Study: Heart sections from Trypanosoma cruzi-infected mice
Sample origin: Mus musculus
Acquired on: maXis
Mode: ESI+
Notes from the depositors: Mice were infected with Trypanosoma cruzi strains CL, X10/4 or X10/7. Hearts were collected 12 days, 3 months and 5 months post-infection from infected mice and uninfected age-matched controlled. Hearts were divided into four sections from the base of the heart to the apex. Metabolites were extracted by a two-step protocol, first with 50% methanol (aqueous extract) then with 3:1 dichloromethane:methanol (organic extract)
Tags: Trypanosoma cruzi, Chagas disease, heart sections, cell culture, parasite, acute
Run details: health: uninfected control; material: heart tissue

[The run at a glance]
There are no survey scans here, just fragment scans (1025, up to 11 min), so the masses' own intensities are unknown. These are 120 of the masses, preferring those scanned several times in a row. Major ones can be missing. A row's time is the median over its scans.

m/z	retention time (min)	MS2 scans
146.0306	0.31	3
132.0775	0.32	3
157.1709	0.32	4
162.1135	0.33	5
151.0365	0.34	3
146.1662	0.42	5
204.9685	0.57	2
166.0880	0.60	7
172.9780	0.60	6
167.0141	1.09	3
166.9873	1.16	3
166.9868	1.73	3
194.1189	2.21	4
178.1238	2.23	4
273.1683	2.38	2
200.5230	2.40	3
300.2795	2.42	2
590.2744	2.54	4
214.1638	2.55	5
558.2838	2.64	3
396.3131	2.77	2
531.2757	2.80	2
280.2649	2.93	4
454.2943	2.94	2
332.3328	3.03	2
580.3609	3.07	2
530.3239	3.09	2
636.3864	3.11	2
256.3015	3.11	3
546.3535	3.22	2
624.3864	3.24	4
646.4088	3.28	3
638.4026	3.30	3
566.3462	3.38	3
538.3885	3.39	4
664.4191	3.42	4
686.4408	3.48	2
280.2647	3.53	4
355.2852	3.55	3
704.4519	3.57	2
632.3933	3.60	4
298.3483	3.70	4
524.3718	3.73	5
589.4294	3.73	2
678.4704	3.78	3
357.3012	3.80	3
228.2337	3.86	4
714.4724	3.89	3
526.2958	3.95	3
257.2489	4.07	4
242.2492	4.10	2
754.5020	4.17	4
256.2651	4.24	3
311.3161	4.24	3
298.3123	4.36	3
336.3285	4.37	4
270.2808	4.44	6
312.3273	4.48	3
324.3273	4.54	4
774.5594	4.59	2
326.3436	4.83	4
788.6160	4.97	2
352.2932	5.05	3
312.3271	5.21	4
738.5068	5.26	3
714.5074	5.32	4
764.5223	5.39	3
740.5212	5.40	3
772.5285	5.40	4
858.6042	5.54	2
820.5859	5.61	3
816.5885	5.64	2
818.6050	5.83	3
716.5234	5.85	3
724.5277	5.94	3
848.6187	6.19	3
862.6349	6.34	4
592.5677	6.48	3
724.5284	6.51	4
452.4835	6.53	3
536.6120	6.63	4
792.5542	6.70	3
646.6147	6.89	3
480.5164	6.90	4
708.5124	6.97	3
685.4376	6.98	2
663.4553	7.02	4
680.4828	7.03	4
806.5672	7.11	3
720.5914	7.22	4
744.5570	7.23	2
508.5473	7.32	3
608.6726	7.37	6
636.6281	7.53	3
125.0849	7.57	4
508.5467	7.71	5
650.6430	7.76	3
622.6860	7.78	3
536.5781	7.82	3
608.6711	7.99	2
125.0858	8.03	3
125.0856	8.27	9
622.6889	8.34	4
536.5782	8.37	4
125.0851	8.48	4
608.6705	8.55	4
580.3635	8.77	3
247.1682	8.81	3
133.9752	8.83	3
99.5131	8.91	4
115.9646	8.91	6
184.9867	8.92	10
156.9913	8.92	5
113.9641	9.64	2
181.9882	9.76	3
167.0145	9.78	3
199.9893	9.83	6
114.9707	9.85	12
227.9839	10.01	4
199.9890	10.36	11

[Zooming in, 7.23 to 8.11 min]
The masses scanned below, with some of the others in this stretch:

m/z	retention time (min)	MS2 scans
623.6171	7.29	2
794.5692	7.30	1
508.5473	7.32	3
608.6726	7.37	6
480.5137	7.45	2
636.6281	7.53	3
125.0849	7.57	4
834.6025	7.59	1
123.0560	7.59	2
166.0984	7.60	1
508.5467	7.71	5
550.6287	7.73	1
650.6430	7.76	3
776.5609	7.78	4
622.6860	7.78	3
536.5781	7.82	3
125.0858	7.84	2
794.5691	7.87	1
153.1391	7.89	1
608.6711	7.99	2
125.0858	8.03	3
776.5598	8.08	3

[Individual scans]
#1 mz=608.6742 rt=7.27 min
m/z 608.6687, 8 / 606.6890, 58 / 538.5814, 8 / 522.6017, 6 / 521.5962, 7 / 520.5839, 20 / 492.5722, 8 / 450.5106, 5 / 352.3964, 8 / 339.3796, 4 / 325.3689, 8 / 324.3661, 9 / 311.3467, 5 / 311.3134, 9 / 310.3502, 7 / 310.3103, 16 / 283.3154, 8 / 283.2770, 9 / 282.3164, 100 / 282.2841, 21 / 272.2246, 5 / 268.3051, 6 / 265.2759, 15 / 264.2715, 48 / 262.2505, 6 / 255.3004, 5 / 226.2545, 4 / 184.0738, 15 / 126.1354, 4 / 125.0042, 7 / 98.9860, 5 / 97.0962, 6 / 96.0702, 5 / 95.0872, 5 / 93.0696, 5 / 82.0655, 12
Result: Composition C41H86NO+; not identified further. A better scan would help confirm this.

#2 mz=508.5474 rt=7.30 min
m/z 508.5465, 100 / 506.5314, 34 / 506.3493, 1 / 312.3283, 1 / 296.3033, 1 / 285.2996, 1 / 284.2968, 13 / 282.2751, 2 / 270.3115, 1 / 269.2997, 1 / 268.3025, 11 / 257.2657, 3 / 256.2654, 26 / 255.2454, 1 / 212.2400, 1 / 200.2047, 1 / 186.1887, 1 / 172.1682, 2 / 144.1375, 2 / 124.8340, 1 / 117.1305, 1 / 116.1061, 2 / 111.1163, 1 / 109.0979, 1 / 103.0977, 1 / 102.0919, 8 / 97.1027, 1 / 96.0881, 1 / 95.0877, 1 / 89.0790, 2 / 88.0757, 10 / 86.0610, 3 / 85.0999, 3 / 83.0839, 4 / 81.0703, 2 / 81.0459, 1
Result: Likely formula C34H69NO ([M+H]+, ion C34H70NO+). Estimated probability 0.97. Likely class: Fatty Acyls.
Assigned peaks: 508.5465: precursor; 284.2968: C18H38NO+; 268.3025: C18H38N+; 256.2654: C16H34NO+; 172.1682: C10H22NO+; 144.1375: C8H18NO+; 116.1061: C6H14NO+; 102.0919: C5H12NO+; 88.0757: C4H10NO+; 86.0610: C4H8NO+; 85.0999: C6H13+; 83.0839: C6H11+; 81.0703: C6H9+
Ranked candidates for C34H69NO [M+H]+: N-octadecylhexadecanamide, CCCCCCCCCCCCCCCCCCNC(=O)CCCCCCCCCCCCCCC 0.45; N-hexadecyloctadecanamide, CCCCCCCCCCCCCCCCCC(=O)NCCCCCCCCCCCCCCCC 0.03; something else 0.52

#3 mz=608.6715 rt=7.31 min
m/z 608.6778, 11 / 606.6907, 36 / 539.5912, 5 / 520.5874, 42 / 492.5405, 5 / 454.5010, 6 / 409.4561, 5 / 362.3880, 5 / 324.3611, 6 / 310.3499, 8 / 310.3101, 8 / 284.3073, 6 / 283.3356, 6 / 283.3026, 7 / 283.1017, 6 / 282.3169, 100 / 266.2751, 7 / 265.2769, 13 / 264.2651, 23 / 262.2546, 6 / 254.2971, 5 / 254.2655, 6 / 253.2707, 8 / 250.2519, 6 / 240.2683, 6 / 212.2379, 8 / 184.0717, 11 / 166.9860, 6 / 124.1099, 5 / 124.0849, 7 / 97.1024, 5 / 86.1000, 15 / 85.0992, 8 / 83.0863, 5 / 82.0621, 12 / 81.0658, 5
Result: Ion formula probably C41H86NO+. A better scan would help confirm this. Estimated probability 0.75.
Assigned peaks: 608.6778: precursor; 520.5874: C36H74N+ (C5H12O lost); 454.5010: C30H64NO+; 324.3611: C22H46N+; 310.3499: C21H44N+; 283.3356: C20H43+; 283.3026: C19H39O+; 282.3169: C19H40N+; 240.2683: C16H34N+; 212.2379: C14H30N+; 97.1024: C7H13+; 83.0863: C6H11+

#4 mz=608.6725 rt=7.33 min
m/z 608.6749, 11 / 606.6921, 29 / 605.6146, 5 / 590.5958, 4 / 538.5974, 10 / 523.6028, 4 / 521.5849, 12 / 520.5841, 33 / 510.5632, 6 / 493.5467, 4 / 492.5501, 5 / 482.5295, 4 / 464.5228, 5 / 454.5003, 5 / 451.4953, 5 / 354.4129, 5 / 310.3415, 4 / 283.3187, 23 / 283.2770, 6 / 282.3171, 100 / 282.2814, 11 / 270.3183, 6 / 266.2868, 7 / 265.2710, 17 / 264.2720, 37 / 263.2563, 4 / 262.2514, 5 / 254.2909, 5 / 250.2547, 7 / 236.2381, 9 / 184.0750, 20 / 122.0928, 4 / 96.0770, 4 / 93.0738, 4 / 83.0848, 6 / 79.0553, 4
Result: Ion formula probably C41H86NO+. A better scan would help confirm this. Estimated probability 0.74.
Assigned peaks: 608.6749: precursor; 538.5974: C36H76NO+ (C5H10 lost); 520.5841: C36H74N+ (C5H12O lost); 510.5632: C34H72NO+ (C7H14 lost); 492.5501: C34H70N+; 482.5295: C32H68NO+; 464.5228: C32H66N+; 454.5003: C30H64NO+; 354.4129: C24H52N+; 282.3171: C19H40N+; 270.3183: C18H40N+; 266.2868: C18H36N+; 83.0848: C6H11+

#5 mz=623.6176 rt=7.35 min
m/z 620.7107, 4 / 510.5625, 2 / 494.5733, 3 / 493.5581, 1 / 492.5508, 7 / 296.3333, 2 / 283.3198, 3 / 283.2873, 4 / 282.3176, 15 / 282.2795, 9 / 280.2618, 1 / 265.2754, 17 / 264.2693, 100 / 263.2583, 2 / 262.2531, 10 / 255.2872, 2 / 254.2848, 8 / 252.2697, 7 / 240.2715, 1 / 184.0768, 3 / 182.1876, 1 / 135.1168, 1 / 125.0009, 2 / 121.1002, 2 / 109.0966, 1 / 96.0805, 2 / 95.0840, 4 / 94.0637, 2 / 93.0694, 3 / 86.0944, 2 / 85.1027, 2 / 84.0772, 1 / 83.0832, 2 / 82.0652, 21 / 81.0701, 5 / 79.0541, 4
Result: Likely the lipid Cer 40:1;O2 (C40H79NO3, [M+H]+). What was isolated is the M+1 isotope of that ion. Estimated probability 0.74.

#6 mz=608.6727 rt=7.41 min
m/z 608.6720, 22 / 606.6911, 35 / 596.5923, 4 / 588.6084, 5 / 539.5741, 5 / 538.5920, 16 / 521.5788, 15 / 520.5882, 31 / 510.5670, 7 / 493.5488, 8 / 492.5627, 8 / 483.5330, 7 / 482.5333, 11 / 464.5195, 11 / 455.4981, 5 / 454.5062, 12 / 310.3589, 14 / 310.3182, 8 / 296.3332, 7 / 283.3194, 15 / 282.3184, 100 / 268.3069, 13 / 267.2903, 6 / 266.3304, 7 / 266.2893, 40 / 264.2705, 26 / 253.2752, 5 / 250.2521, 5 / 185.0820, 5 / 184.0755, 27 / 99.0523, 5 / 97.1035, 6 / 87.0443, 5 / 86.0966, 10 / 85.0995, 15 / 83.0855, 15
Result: Ion formula probably C41H86NO+. A better scan would help confirm this.

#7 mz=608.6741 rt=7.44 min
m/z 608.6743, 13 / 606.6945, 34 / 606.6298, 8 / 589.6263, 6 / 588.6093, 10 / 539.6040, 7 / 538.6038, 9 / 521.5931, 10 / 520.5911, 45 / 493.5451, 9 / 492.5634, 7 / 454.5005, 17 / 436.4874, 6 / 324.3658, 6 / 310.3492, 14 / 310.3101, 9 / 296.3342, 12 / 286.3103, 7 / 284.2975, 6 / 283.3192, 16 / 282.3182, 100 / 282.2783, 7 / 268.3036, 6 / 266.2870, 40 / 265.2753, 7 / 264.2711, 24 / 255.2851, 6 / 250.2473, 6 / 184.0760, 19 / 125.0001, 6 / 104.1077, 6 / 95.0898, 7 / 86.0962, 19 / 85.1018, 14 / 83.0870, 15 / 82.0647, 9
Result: Ion formula probably C41H86NO+. A better scan would help confirm this. Estimated probability 0.76.
Assigned peaks: 608.6743: precursor; 454.5005: C30H64NO+; 436.4874: C30H62N+; 324.3658: C22H46N+; 310.3492: C21H44N+; 296.3342: C20H42N+; 286.3103: C18H40NO+; 284.2975: C18H38NO+; 282.3182: C19H40N+; 266.2870: C18H36N+; 104.1077: C5H14NO+; 86.0962: C5H12N+; 85.1018: C6H13+; 83.0870: C6H11+

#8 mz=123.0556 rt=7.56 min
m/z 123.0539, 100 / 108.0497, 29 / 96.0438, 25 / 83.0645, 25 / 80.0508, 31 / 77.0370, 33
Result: Likely formula C6H6N2O ([M+H]+, ion C6H7N2O+).

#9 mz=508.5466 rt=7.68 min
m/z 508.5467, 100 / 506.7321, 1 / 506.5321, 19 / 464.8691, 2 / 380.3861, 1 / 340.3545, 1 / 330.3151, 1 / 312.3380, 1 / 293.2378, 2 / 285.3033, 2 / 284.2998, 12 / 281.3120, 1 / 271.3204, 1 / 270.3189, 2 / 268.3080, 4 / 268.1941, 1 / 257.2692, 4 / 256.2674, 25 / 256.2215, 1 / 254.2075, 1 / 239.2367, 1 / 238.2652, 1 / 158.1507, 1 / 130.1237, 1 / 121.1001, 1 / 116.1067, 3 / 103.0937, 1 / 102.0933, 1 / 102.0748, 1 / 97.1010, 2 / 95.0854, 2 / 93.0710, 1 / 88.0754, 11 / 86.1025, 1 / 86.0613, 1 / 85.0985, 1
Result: Ion formula probably C34H70NO+. A better scan would help confirm this.

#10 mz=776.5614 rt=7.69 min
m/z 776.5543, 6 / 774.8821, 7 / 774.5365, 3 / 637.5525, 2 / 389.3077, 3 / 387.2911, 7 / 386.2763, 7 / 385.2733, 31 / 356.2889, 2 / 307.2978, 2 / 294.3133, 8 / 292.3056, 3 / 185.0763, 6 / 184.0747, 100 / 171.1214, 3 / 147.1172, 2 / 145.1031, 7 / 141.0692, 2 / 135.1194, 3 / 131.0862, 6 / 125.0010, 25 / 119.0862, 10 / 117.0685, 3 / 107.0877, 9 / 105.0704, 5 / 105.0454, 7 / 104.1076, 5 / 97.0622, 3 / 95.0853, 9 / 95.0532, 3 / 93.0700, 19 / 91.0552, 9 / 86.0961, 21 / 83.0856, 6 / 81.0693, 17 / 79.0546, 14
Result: Ion formula probably C45H79NO7P+. Estimated probability 0.85. Likely class: Glycerophospholipids.
Assigned peaks: 776.5543: precursor; 387.2911: C25H39O3+; 294.3133: C20H40N+; 145.1031: C11H13+; 131.0862: C10H11+; 119.0862: C9H11+; 105.0704: C8H9+; 104.1076: C5H14NO+; 95.0853: C7H11+; 93.0700: C7H9+; 91.0552: C7H7+; 86.0961: C5H12N+; 83.0856: C6H11+; 81.0693: C6H9+; 79.0546: C6H7+

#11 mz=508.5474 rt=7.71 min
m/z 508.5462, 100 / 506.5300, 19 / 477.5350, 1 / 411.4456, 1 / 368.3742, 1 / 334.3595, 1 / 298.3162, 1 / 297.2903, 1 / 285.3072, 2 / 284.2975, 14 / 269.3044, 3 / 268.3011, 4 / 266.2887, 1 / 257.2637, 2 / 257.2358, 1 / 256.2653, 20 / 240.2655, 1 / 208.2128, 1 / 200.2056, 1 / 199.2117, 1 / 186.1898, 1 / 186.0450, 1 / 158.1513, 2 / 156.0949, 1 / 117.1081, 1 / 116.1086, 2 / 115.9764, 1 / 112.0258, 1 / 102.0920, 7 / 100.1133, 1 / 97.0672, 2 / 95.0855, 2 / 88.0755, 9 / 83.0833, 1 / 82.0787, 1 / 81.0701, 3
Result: Ion formula probably C34H70NO+. Estimated probability 0.65.
Assigned peaks: 508.5462: precursor; 284.2975: C18H38NO+; 268.3011: C18H38N+; 256.2653: C16H34NO+; 116.1086: C6H14NO+; 102.0920: C5H12NO+; 100.1133: C6H14N+; 95.0855: C7H11+; 88.0755: C4H10NO+; 81.0701: C6H9+
Ranked candidates for C34H69NO [M+H]+: N-octadecylhexadecanamide, CCCCCCCCCCCCCCCCCCNC(=O)CCCCCCCCCCCCCCC 0.38; N-hexadecyloctadecanamide, CCCCCCCCCCCCCCCCCC(=O)NCCCCCCCCCCCCCCCC 0.15; something else 0.47

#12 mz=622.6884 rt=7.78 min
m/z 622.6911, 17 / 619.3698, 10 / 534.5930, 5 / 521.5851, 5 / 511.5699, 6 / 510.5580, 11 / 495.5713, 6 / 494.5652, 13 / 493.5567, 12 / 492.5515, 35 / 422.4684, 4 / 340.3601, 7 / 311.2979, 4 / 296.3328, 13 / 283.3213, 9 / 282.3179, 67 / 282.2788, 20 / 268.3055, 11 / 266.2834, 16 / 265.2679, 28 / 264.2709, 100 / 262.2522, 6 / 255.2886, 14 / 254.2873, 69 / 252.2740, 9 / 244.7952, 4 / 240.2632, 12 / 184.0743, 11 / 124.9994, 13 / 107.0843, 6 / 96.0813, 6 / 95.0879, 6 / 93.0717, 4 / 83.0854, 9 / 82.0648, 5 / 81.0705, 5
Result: Ion formula probably C42H88NO+. Estimated probability 0.51.
Assigned peaks: 622.6911: precursor; 534.5930: C37H76N+ (C5H12O lost); 510.5580: C34H72NO+; 494.5652: C34H72N+; 492.5515: C34H70N+; 340.3601: C22H46NO+; 296.3328: C20H42N+; 282.3179: C19H40N+; 266.2834: C18H36N+; 254.2873: C17H36N+; 83.0854: C6H11+; 81.0705: C6H9+

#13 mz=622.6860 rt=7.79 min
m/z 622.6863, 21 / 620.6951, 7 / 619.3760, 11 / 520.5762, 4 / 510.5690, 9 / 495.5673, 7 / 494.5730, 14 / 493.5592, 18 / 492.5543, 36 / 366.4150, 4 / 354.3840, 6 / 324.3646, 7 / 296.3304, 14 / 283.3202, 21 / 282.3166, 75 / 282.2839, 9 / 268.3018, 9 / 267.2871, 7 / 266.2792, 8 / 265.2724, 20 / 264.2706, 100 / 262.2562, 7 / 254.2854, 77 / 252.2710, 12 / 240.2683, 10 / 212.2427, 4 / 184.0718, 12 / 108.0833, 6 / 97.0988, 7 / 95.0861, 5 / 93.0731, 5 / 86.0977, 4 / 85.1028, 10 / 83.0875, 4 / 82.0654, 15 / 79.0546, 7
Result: Composition C42H88NO+; not identified further. Estimated probability 0.93.
Assigned peaks: 622.6863: precursor; 492.5543: C34H70N+; 324.3646: C22H46N+; 296.3304: C20H42N+; 282.3166: C19H40N+; 268.3018: C18H38N+; 254.2854: C17H36N+; 252.2710: C17H34N+; 240.2683: C16H34N+; 95.0861: C7H11+; 86.0977: C5H12N+; 85.1028: C6H13+

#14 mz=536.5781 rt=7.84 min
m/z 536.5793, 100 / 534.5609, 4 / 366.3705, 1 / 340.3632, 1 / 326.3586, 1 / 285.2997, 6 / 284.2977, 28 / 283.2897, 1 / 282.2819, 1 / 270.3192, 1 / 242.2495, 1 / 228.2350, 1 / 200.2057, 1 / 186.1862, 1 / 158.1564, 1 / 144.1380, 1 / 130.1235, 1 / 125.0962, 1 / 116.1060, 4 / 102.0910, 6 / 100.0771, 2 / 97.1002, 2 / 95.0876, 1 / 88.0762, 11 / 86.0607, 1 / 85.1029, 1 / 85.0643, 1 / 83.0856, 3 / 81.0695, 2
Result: [M+H]+ of C36H73NO; a weak lead is N-octadecyloctadecanamide, CCCCCCCCCCCCCCCCCCNC(=O)CCCCCCCCCCCCCCCCC or something close to it. Estimated probability 0.51. Likely class: Fatty Acyls.
Assigned peaks: 536.5793: precursor; 284.2977: C18H38NO+; 282.2819: C18H36NO+; 144.1380: C8H18NO+; 116.1060: C6H14NO+; 102.0910: C5H12NO+; 100.0771: C5H10NO+; 97.1002: C7H13+; 88.0762: C4H10NO+; 86.0607: C4H8NO+; 85.1029: C6H13+; 83.0856: C6H11+; 81.0695: C6H9+

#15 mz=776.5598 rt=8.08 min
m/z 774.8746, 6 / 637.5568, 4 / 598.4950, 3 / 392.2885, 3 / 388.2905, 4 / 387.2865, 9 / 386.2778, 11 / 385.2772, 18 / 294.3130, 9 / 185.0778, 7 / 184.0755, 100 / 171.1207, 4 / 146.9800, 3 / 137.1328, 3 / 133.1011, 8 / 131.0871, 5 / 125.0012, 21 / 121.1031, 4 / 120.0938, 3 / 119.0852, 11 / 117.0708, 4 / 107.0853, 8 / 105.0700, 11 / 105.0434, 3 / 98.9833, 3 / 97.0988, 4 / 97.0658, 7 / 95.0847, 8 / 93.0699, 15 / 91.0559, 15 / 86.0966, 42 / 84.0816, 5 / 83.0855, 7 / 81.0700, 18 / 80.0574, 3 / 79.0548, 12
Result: Ion formula probably C45H79NO7P+. Estimated probability 0.85. Likely class: Glycerophospholipids.
Assigned peaks: 387.2865: C25H39O3+; 294.3130: C20H40N+; 133.1011: C10H13+; 131.0871: C10H11+; 119.0852: C9H11+; 117.0708: C9H9+; 107.0853: C8H11+; 105.0700: C8H9+; 97.0658: C6H9O+; 95.0847: C7H11+; 93.0699: C7H9+; 91.0559: C7H7+; 86.0966: C5H12N+; 84.0816: C5H10N+; 83.0855: C6H11+; 81.0700: C6H9+; 79.0548: C6H7+

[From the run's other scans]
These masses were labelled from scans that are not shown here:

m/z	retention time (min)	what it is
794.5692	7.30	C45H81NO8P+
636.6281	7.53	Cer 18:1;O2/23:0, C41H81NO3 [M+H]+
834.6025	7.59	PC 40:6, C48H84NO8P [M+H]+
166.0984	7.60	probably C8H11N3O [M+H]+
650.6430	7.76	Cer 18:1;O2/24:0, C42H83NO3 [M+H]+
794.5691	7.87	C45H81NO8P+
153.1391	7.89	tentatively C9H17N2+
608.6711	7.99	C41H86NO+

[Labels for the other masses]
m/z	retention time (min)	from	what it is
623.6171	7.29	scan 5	perhaps an isotope peak of C40H80NO3+
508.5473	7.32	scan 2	probably C34H69NO [M+H]+
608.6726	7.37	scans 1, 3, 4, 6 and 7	probably C41H86NO+
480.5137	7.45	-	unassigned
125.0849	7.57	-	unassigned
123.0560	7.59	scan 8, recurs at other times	probably C6H6N2O [M+H]+ (perhaps background, or a peak's tail)
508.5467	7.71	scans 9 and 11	tentatively C34H70NO+
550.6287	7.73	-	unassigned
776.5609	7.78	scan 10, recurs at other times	tentatively C45H79NO7P+ (perhaps background, or a peak's tail)
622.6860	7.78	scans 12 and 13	tentatively C42H88NO+
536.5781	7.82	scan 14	tentatively N-octadecyloctadecanamide or an isomer, C36H73NO [M+H]+, usually a lab contaminant
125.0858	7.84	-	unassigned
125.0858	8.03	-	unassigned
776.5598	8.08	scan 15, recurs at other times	tentatively C45H79NO7P+ (perhaps background, or a peak's tail)